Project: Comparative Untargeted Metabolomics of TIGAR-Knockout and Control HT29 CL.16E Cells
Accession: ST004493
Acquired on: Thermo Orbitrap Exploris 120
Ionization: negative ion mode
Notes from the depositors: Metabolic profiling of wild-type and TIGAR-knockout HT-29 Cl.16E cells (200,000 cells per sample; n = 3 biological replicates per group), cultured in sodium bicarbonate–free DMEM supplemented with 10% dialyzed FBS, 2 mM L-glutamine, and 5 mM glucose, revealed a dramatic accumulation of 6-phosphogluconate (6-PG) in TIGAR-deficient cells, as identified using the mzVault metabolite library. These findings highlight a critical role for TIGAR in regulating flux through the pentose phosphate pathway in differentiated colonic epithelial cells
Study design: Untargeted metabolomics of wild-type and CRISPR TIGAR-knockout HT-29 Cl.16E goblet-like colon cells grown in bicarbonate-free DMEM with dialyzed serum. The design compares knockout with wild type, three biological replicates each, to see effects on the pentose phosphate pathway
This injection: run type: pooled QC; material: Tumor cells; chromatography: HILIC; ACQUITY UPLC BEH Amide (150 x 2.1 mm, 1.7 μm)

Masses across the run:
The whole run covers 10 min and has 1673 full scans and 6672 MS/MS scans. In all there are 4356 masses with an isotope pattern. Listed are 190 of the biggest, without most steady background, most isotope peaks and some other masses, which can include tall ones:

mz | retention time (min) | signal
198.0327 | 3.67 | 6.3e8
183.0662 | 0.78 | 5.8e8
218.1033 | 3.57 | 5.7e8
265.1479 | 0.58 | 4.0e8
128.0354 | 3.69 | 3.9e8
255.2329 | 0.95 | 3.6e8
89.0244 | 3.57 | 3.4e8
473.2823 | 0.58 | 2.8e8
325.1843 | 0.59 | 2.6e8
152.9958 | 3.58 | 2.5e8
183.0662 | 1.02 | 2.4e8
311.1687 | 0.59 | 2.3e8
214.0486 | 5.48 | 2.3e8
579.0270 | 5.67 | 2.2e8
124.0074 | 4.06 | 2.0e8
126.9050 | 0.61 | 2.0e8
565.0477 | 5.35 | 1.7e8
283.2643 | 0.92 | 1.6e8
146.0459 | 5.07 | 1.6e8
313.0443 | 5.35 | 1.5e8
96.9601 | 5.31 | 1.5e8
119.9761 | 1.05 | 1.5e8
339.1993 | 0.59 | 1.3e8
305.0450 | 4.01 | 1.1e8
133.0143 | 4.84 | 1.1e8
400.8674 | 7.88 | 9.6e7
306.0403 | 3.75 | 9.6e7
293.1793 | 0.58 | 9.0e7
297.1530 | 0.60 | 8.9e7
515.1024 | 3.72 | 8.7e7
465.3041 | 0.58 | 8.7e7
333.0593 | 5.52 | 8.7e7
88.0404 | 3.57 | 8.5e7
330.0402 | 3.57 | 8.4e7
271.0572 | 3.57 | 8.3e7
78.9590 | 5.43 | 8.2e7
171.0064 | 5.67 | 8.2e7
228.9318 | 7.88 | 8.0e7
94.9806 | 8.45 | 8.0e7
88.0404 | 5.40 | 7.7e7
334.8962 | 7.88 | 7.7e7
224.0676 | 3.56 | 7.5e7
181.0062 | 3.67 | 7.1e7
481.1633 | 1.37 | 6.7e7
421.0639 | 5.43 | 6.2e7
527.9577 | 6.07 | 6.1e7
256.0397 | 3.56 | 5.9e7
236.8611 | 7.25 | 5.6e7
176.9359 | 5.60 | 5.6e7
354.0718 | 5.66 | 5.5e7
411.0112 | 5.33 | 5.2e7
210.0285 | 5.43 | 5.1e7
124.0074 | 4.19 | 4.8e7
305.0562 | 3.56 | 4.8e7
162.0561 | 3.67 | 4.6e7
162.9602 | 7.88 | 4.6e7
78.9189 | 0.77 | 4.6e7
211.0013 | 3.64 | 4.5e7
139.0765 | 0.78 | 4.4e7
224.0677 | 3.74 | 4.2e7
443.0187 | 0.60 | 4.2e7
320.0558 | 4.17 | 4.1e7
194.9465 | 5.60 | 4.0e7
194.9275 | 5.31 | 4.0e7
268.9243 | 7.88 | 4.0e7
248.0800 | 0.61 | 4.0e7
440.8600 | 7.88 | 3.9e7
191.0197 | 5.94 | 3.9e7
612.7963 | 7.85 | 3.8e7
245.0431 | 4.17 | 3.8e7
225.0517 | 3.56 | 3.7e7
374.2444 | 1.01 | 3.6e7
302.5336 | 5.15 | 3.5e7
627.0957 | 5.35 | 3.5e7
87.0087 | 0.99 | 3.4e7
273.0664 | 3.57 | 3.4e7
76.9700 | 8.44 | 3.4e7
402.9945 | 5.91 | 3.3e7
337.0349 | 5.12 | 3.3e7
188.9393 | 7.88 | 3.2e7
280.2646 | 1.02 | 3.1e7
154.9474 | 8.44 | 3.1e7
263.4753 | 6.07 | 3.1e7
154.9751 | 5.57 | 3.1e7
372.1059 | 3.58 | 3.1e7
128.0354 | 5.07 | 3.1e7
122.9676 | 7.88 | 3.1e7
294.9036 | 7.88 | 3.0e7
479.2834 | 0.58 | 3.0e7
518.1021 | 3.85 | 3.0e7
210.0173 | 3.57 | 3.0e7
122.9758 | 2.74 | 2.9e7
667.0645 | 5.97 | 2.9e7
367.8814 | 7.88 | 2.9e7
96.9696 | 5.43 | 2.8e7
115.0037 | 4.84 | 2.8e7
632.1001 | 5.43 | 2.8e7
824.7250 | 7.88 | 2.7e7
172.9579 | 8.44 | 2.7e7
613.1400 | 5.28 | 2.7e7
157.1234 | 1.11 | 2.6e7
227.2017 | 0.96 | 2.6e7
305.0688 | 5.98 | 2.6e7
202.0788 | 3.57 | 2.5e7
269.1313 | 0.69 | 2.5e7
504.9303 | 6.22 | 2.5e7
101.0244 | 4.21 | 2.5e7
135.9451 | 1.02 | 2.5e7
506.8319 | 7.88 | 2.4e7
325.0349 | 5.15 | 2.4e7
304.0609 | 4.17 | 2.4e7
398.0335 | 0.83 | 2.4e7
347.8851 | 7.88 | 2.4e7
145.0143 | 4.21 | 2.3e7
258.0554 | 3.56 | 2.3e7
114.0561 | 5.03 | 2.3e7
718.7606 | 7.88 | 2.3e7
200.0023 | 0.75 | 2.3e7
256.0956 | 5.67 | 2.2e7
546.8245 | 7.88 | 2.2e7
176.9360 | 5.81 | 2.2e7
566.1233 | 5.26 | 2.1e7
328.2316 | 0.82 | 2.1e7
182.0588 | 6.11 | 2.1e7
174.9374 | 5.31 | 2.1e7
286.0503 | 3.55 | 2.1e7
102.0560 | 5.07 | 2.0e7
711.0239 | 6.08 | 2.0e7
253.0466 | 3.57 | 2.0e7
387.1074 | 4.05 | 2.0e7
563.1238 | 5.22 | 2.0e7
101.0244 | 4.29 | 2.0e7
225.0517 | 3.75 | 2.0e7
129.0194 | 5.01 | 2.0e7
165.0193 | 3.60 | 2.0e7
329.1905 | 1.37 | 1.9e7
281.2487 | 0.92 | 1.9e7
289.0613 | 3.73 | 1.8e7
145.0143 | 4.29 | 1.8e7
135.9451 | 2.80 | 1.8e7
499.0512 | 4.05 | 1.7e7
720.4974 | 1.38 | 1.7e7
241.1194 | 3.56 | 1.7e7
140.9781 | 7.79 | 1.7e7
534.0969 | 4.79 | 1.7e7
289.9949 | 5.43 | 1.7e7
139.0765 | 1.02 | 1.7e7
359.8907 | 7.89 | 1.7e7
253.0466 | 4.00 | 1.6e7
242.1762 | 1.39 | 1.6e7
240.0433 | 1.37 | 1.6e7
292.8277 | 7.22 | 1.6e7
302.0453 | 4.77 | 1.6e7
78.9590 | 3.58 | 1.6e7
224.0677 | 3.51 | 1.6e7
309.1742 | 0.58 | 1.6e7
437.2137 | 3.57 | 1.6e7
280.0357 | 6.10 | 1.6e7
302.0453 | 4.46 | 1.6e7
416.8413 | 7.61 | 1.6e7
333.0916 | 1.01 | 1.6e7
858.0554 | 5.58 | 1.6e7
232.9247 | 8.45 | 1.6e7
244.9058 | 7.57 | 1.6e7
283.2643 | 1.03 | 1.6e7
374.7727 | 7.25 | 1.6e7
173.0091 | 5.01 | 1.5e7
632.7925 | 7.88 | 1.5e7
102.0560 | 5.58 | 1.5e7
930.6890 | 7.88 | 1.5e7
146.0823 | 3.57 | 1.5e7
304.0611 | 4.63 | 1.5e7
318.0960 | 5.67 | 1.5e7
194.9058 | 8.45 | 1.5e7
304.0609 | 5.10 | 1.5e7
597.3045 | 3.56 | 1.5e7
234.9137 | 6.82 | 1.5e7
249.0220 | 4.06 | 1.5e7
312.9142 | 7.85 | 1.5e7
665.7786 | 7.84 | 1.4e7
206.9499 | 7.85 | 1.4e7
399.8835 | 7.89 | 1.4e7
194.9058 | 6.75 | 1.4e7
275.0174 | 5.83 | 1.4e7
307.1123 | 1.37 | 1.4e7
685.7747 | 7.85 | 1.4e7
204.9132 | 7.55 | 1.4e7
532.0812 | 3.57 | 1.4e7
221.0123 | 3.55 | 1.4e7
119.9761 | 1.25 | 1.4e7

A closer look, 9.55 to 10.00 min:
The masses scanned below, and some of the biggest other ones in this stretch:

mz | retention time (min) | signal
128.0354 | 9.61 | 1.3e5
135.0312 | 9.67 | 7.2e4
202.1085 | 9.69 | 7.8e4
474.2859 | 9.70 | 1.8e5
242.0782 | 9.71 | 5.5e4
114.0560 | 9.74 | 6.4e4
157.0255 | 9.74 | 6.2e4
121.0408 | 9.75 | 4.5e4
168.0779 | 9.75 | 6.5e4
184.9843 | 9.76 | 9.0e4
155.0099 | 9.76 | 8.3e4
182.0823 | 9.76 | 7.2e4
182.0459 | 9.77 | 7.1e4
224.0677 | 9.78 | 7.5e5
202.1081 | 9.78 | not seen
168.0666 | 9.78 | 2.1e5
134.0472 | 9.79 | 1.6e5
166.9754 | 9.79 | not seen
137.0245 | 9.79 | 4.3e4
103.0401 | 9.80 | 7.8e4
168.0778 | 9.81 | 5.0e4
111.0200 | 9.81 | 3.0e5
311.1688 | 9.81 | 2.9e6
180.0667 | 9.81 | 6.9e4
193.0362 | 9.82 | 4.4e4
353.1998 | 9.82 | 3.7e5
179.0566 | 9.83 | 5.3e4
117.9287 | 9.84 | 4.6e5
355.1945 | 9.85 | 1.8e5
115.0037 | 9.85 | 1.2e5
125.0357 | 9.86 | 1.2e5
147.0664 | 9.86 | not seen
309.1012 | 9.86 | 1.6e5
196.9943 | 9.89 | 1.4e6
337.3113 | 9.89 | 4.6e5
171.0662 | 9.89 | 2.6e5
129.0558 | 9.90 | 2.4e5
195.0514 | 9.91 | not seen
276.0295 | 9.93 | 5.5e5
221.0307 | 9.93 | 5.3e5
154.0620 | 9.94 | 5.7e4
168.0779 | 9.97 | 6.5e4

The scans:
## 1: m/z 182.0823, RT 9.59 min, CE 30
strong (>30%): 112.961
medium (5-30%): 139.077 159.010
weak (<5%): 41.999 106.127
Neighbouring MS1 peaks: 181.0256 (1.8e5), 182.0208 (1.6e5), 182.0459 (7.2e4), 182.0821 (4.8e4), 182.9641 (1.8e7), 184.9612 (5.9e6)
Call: Ion formula C9H12NO3-; adduct and structure open. This ion alone may not settle the call. Much of the strong signal is not assigned to this ion. The spectrum may be mixed.

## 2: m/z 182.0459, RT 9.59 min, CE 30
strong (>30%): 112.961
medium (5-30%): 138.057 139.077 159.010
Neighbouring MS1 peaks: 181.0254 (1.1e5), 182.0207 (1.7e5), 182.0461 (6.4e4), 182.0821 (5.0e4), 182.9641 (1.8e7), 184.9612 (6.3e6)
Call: Ion formula probably C8H8NO4-. This ion alone may not settle the call. Much of the strong signal is not assigned to this ion. The spectrum may be mixed.

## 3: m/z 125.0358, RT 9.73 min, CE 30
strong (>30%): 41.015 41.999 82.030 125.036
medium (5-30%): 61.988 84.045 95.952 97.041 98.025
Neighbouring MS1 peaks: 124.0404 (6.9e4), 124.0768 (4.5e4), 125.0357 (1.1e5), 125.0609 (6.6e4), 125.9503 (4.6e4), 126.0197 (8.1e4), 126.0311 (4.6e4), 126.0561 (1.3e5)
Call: Ion formula C5H5N2O2-; adduct and structure open.
Peak formulas, by exact mass:
41.999 = CNO- (C4H5NO lost)
82.030 = C4H4NO- (HNCO lost)
97.041 = C4H5N2O- (CO lost)
98.025 = C4H4NO2- (HCN lost)
125.036 = C5H5N2O2- precursor

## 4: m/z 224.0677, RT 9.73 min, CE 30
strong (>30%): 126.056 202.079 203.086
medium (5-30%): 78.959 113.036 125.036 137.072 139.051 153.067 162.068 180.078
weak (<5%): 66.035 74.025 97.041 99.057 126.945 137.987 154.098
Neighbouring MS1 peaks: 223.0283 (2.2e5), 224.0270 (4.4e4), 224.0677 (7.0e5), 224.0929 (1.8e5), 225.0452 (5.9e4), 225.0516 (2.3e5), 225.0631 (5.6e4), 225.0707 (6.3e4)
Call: Ion formula probably C9H10N3O4-. Much of the strong signal is not assigned to this ion.

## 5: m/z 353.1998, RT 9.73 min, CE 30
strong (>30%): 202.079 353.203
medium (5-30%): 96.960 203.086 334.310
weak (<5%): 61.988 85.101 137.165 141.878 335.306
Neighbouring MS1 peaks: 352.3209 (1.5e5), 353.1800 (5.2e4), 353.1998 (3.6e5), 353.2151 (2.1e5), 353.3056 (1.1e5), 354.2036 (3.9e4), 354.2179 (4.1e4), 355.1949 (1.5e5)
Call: Likely copper adduct ion: CuC16H36NO3-. The spectrum may be mixed.

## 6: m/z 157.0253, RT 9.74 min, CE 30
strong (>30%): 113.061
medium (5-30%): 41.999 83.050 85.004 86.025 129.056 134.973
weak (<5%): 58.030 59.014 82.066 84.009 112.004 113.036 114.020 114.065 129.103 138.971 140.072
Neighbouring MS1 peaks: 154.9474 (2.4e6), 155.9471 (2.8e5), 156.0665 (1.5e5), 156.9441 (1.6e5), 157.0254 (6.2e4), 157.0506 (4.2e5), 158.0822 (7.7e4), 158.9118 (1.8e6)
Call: Ion formula C5H5N2O4-; adduct and structure open. The spectrum may be mixed.

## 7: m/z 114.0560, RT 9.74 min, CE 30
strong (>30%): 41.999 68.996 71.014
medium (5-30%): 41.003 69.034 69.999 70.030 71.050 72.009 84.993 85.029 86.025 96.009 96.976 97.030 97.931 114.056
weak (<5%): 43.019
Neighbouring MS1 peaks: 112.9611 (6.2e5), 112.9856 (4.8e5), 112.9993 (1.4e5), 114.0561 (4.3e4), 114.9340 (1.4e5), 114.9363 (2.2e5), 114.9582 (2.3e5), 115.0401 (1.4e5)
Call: Ion formula C5H8NO2-; adduct and structure open. The spectrum may be mixed.
Peak formulas, by exact mass:
41.003 = C2HO- (C3H7NO lost)
41.999 = CNO- (C4H8O lost)
43.019 = C2H3O- (C3H5NO lost)
69.034 = C4H5O- (CH3NO lost)
70.030 = C3H4NO- (C2H4O lost)
71.014 = C3H3O2- (C2H5N lost)
71.050 = C4H7O- (HNCO lost)
72.009 = C2H2NO2- (C3H6 lost)
85.029 = C4H5O2- (CH3N lost)
86.025 = C3H4NO2- (C2H4 lost)
97.030 = C5H5O2- (NH3 lost)
114.056 = C5H8NO2- precursor

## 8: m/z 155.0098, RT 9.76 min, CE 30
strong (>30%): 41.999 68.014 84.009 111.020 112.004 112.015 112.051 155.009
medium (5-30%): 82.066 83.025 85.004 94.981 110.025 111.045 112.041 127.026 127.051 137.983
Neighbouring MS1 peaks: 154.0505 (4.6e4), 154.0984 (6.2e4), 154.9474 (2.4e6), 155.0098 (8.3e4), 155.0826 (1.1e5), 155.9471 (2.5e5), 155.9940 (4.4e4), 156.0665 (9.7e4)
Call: Likely formula C5H4N2O4 ([M-H]-, ion C5H3N2O4-).
Peak formulas, by exact mass:
41.999 = CNO- (C4H3NO3 lost)
68.014 = C3H2NO- (C2HNO3 lost)
83.025 = C3H3N2O- (C2O3 lost)
84.009 = C3H2NO2- (C2HNO2 lost)
85.004 = C2HN2O2- (C3H2O2 lost)
111.020 = C4H3N2O2- (CO2 lost)
112.004 = C4H2NO3- (HNCO lost)
155.009 = C5H3N2O4- precursor

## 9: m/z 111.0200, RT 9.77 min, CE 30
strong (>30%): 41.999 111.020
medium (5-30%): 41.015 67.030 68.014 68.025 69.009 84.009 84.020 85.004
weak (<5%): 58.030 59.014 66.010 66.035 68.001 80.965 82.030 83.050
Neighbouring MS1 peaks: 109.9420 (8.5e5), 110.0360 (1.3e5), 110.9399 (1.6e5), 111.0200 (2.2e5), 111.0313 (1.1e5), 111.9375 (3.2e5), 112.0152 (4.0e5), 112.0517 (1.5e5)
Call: Ion formula C4H3N2O2-; adduct and structure open.
Peak formulas, by exact mass:
41.999 = CNO- (C3H3NO lost)
67.030 = C3H3N2- (CO2 lost)
68.014 = C3H2NO- (HNCO lost)
69.009 = C2HN2O- (C2H2O lost)
84.009 = C3H2NO2- (HCN lost)
85.004 = C2HN2O2- (C2H2 lost)
111.020 = C4H3N2O2- precursor

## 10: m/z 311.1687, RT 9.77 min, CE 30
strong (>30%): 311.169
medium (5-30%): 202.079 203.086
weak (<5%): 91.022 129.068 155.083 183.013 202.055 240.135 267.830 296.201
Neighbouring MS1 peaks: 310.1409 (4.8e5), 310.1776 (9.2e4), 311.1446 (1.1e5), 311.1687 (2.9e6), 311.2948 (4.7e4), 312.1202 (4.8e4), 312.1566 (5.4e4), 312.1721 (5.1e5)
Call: Ion formula probably C17H27O3S-.

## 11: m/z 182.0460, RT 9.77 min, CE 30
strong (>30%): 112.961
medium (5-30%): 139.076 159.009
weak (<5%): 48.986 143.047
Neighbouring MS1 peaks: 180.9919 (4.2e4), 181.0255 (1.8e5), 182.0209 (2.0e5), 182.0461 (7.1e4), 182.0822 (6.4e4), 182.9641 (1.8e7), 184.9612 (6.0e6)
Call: Ion formula probably C8H8NO4-. This ion alone may not settle the call. Much of the strong signal is not assigned to this ion. The spectrum may be mixed.

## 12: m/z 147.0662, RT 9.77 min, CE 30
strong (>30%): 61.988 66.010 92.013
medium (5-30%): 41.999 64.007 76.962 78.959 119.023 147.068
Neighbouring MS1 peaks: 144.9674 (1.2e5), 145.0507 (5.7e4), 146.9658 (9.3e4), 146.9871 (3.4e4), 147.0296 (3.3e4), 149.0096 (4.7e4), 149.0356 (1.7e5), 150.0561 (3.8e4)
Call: Ion formula probably C6H11O4-. This ion alone may not settle the call.

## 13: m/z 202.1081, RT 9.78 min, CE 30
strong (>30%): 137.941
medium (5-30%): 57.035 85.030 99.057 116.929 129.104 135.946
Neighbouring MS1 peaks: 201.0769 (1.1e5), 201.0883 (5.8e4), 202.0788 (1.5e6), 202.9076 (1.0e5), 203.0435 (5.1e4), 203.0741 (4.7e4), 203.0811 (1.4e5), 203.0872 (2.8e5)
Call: Ion formula probably C9H16NO4-.

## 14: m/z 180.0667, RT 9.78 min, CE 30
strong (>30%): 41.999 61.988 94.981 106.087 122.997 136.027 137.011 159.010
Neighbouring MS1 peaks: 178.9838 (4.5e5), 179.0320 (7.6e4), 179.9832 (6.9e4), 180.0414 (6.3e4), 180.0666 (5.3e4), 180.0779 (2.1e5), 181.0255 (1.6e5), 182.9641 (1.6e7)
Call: Ion formula probably C9H10NO3-. The spectrum may be mixed.

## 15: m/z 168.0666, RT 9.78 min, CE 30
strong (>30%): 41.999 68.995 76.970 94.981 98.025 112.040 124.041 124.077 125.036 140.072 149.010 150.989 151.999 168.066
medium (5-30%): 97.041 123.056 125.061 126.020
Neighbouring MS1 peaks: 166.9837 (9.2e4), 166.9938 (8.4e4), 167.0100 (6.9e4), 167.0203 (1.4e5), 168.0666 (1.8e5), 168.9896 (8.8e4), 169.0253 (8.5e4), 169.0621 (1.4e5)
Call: Ion formula probably C8H10NO3-.

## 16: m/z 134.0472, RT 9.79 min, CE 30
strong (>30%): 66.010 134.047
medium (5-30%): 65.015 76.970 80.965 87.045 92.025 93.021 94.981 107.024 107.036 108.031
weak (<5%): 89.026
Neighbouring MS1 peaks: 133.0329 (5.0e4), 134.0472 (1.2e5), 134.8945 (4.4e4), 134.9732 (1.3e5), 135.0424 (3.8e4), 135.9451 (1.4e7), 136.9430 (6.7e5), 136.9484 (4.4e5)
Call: Ion formula C5H4N5-; adduct and structure open.
Peak formulas, by exact mass:
65.015 = C3HN2- (C2H3N3 lost)
92.025 = C4H2N3- (CH2N2 lost)
107.036 = C4H3N4- (HCN lost)
134.047 = C5H4N5- precursor

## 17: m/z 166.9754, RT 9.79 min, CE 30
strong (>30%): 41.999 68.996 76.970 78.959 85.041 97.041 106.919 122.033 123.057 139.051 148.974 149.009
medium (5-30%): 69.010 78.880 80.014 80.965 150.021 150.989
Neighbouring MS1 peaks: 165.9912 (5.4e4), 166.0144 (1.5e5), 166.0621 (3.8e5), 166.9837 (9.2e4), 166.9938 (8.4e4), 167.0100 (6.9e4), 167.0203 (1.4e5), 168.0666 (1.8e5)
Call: By mass alone: 69.010 C2HN2O-.

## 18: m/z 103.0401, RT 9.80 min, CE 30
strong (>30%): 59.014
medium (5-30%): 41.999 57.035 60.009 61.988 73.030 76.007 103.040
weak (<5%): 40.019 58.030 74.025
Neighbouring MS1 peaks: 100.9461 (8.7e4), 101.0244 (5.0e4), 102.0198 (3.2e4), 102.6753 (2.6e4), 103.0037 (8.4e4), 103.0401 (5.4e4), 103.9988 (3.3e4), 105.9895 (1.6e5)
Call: Ion formula C4H7O3-; adduct and structure open.
Peak formulas, by exact mass:
57.035 = C3H5O- (CH2O2 lost)
59.014 = C2H3O2- (C2H4O lost)
73.030 = C3H5O2- (CH2O lost)
103.040 = C4H7O3- precursor

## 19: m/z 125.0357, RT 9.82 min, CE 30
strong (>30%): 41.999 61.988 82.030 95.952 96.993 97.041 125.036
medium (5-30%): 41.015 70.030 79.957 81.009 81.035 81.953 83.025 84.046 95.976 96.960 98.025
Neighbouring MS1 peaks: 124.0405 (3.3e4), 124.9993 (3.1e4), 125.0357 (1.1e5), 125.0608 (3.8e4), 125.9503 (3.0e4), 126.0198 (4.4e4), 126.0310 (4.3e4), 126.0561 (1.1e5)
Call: Ion formula C5H5N2O2-; adduct and structure open.
Peak formulas, by exact mass:
41.999 = CNO- (C4H5NO lost)
70.030 = C3H4NO- (C2HNO lost)
81.009 = C3HN2O- (C2H4O lost)
82.030 = C4H4NO- (HNCO lost)
83.025 = C3H3N2O- (C2H2O lost)
97.041 = C4H5N2O- (CO lost)
98.025 = C4H4NO2- (HCN lost)
125.036 = C5H5N2O2- precursor

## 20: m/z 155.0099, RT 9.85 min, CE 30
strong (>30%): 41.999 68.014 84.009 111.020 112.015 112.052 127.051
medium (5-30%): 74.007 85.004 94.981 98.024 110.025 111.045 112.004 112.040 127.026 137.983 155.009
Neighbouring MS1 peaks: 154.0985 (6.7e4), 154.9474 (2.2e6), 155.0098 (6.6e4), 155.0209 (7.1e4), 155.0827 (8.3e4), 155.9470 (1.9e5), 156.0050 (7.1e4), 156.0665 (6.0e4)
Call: Likely formula C5H4N2O4 ([M-H]-, ion C5H3N2O4-).
Peak formulas, by exact mass:
41.999 = CNO- (C4H3NO3 lost)
68.014 = C3H2NO- (C2HNO3 lost)
84.009 = C3H2NO2- (C2HNO2 lost)
85.004 = C2HN2O2- (C3H2O2 lost)
111.020 = C4H3N2O2- (CO2 lost)
112.004 = C4H2NO3- (HNCO lost)
155.009 = C5H3N2O4- precursor

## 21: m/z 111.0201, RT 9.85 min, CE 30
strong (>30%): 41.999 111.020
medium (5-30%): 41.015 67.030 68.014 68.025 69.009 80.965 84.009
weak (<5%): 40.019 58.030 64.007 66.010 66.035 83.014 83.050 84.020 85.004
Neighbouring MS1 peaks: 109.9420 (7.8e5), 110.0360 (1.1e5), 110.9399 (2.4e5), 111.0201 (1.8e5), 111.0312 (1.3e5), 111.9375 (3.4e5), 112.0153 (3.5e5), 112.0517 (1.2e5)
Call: Ion formula C4H3N2O2-; adduct and structure open.
Peak formulas, by exact mass:
41.999 = CNO- (C3H3NO lost)
67.030 = C3H3N2- (CO2 lost)
68.014 = C3H2NO- (HNCO lost)
69.009 = C2HN2O- (C2H2O lost)
84.009 = C3H2NO2- (HCN lost)
85.004 = C2HN2O2- (C2H2 lost)
111.020 = C4H3N2O2- precursor

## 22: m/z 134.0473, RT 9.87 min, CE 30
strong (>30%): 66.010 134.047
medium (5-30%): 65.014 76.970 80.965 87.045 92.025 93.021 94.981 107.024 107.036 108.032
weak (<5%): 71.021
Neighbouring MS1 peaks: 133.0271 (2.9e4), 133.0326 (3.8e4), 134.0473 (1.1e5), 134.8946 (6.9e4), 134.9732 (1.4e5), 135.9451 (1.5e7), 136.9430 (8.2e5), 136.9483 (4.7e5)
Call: Ion formula C5H4N5-; adduct and structure open.
Peak formulas, by exact mass:
65.014 = C3HN2- (C2H3N3 lost)
92.025 = C4H2N3- (CH2N2 lost)
107.036 = C4H3N4- (HCN lost)
134.047 = C5H4N5- precursor

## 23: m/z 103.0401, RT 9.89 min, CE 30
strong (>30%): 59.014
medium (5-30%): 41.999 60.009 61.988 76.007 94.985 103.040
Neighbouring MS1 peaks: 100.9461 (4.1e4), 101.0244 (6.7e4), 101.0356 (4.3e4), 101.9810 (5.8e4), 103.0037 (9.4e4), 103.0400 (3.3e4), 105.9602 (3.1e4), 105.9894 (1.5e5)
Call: Ion formula C4H7O3-; adduct and structure open.
Peak formulas, by exact mass:
59.014 = C2H3O2- (C2H4O lost)
103.040 = C4H7O3- precursor

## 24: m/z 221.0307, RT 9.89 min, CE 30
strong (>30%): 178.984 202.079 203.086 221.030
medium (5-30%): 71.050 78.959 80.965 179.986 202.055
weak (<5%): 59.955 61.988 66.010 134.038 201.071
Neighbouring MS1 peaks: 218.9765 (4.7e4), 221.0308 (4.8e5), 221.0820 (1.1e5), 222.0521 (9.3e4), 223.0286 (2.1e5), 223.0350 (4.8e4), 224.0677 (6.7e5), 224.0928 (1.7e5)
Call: Neutral losses: C3H6 to 178.984.

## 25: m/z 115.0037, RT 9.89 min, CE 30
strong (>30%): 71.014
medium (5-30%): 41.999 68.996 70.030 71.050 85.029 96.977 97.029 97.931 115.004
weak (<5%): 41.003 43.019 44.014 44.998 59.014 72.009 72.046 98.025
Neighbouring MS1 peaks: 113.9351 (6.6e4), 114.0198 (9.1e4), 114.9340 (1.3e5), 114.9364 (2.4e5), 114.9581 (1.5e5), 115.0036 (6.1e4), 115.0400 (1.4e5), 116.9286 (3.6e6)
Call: Ion formula C4H3O4-; adduct and structure open. The spectrum may be mixed.

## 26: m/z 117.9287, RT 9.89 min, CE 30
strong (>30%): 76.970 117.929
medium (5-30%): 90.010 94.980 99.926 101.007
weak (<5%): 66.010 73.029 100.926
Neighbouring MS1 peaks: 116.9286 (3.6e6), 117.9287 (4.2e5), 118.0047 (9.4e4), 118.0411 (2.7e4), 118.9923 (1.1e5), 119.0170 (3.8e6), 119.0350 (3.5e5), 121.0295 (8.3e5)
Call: Likely inorganic or metal-containing ion.

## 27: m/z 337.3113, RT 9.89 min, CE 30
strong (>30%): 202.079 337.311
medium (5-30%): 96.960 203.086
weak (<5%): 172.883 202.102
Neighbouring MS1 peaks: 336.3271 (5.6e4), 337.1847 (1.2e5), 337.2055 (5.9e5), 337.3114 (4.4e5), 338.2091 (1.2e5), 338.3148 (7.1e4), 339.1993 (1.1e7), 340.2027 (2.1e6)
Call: Ion formula C22H41O2-; adduct and structure open. The spectrum may be mixed.

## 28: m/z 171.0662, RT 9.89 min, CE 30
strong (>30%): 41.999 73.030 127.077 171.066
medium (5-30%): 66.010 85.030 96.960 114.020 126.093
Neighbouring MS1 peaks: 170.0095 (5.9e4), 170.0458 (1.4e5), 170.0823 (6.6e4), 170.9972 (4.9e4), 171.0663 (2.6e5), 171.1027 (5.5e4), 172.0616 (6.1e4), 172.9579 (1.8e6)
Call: Ion formula C8H11O4-; adduct and structure open.
Peak formulas, by exact mass:
73.030 = C3H5O2- (C5H6O2 lost)
85.030 = C4H5O2- (C4H6O2 lost)
127.077 = C7H11O2- (CO2 lost)
171.066 = C8H11O4- precursor

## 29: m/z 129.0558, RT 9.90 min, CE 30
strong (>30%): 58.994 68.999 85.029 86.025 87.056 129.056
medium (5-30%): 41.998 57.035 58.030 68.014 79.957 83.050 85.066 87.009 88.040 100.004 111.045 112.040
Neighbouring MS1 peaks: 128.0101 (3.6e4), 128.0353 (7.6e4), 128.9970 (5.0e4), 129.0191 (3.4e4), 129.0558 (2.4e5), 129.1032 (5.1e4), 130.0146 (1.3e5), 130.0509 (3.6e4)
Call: Ion formula C6H9O3-; adduct and structure open.

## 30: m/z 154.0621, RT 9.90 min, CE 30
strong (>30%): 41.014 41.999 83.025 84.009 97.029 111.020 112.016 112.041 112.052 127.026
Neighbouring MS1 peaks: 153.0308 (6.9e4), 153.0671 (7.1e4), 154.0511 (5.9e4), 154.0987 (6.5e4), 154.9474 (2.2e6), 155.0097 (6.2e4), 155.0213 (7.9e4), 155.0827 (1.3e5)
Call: Ion formula C6H8N3O2-; adduct and structure open.
Peak formulas, by exact mass:
41.999 = CNO- (C5H8N2O lost)
83.025 = C3H3N2O- (C3H5NO lost)
84.009 = C3H2NO2- (C3H6N2 lost)
97.029 = C5H5O2- (CH3N3 lost)
111.020 = C4H3N2O2- (C2H5N lost)
112.016 = C3H2N3O2- (C3H6 lost)
112.041 = C5H6NO2- (CH2N2 lost)
112.052 = C4H6N3O- (C2H2O lost)

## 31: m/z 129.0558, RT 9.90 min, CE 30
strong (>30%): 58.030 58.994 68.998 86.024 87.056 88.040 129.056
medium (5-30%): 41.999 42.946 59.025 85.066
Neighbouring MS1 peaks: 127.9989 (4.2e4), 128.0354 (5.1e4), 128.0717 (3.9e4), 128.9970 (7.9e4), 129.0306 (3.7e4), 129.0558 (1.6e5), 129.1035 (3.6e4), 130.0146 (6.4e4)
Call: Ion formula C6H9O3-; adduct and structure open. Much of the strong signal is not assigned to this ion. The spectrum may be mixed.

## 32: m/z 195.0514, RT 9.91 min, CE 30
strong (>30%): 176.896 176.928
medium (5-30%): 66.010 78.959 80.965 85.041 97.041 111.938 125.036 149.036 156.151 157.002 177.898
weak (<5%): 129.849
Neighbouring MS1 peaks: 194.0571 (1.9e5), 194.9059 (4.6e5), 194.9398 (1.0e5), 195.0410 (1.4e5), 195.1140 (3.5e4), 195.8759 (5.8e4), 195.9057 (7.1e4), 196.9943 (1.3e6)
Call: Ion formula probably C6H11O7-.

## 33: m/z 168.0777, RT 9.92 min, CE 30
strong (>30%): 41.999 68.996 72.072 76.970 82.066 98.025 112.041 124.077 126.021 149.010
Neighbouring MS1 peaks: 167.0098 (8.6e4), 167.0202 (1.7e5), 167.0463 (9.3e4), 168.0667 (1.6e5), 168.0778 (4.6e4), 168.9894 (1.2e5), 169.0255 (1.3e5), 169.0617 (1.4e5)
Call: Likely formula C7H11N3O2 ([M-H]-, ion C7H10N3O2-). The spectrum may be mixed.

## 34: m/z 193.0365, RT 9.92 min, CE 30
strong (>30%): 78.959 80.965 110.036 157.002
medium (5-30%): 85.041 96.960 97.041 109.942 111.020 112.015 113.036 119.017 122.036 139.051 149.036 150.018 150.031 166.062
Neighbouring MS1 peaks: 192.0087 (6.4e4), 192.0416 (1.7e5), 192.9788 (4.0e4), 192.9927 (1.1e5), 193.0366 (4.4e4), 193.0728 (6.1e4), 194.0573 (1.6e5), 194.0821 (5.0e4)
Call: By mass alone: 122.036 C5H4N3O-, 113.036 C4H5N2O2-, 111.020 C4H3N2O2-, 110.036 C4H4N3O-, 97.041 C4H5N2O-, 85.041 C3H5N2O-. The spectrum may be mixed.

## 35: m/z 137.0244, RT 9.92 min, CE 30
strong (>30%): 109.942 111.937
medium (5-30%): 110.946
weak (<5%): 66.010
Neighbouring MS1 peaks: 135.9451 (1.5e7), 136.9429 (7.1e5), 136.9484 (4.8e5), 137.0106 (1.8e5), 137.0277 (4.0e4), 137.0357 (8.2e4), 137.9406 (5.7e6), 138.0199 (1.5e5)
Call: Likely formula C7H6O3 ([M-H]-, ion C7H5O3-). Much of the strong signal is not assigned to this ion.

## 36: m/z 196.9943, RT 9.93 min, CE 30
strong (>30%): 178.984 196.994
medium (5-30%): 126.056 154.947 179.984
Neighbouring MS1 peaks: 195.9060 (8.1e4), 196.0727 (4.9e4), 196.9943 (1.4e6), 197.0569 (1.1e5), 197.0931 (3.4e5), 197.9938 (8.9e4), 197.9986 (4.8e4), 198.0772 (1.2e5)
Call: Neutral losses: H2O to 178.984, C3H6 to 154.947. Candidate ion formulas, none certain: C5H9O4S2-, score 0.33.

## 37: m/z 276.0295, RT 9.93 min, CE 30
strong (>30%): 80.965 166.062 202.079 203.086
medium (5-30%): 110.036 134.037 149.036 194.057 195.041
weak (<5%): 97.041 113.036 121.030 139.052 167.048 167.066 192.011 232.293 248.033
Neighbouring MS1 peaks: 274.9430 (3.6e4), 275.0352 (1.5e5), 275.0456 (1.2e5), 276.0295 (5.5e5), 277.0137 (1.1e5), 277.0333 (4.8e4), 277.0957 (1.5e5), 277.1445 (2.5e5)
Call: Ion formula probably C8H10N3O6S-. Much of the strong signal is not assigned to this ion.

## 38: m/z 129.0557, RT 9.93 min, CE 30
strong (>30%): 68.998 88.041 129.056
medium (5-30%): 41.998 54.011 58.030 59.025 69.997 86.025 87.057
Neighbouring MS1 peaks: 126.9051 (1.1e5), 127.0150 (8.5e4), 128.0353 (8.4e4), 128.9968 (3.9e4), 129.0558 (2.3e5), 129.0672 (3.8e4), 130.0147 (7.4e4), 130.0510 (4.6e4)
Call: Ion formula C6H9O3-; adduct and structure open.

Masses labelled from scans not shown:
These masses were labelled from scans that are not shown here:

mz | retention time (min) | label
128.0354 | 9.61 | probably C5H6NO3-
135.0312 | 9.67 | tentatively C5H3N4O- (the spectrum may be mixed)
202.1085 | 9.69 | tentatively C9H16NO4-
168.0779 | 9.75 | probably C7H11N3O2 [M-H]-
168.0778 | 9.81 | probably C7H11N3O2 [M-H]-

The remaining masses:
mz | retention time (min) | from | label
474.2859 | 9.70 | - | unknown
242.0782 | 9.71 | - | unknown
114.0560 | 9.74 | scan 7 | C5H8NO2- (the spectrum may be mixed)
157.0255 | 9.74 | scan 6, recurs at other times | probably C5H5N2O4- (the spectrum may be mixed) (perhaps background, or a peak's tail)
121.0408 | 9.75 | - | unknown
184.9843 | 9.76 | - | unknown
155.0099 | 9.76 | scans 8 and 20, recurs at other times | probably C5H4N2O4 [M-H]- (perhaps background, or a peak's tail)
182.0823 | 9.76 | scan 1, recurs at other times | probably C9H12NO3- (the spectrum may be mixed) (perhaps background, or a peak's tail)
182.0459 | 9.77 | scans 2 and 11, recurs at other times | tentatively C8H8NO4- (the spectrum may be mixed) (perhaps background, or a peak's tail)
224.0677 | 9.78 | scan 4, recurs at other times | tentatively C9H10N3O4- (the spectrum may be mixed) (perhaps background, or a peak's tail)
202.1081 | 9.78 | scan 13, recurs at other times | tentatively C9H16NO4- (not in the survey scan, so doubtful) (perhaps background, or a peak's tail)
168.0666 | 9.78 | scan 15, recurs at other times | tentatively C8H10NO3- (perhaps background, or a peak's tail)
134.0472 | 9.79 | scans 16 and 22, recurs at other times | C5H4N5- (perhaps background, or a peak's tail)
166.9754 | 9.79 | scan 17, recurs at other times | unknown (perhaps background, or a peak's tail)
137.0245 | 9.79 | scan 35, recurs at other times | probably C7H6O3 [M-H]- (the spectrum may be mixed) (perhaps background, or a peak's tail)
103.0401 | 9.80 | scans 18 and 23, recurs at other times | C4H7O3- (perhaps background, or a peak's tail)
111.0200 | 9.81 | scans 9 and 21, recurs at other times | C4H3N2O2- (perhaps background, or a peak's tail)
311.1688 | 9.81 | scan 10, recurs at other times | tentatively C17H27O3S- (perhaps background, or a peak's tail)
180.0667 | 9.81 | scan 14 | tentatively C9H10NO3- (the spectrum may be mixed)
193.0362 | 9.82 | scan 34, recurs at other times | unknown (perhaps background, or a peak's tail)
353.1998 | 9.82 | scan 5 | probably a copper adduct ion
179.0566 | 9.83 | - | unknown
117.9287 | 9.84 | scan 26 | probably an inorganic or metal-containing ion
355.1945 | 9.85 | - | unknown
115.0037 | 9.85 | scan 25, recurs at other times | probably C4H3O4- (the spectrum may be mixed) (perhaps background, or a peak's tail)
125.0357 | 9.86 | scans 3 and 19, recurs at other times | C5H5N2O2- (perhaps background, or a peak's tail)
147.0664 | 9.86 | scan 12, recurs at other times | tentatively C6H11O4- (not in the survey scan, so doubtful) (perhaps background, or a peak's tail)
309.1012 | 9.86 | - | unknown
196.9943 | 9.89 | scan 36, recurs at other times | unknown (perhaps background, or a peak's tail)
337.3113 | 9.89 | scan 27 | probably C22H41O2- (the spectrum may be mixed)
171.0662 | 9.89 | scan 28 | C8H11O4-
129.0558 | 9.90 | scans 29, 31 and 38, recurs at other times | probably C6H9O3- (perhaps background, or a peak's tail)
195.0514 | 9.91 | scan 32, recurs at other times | tentatively C6H11O7- (not in the survey scan, so doubtful) (perhaps background, or a peak's tail)
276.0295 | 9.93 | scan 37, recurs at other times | tentatively C8H10N3O6S- (the spectrum may be mixed) (perhaps background, or a peak's tail)
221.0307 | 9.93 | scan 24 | unknown
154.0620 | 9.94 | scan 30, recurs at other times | C6H8N3O2- (perhaps background, or a peak's tail)
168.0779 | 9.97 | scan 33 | probably C7H11N3O2 [M-H]- (the spectrum may be mixed)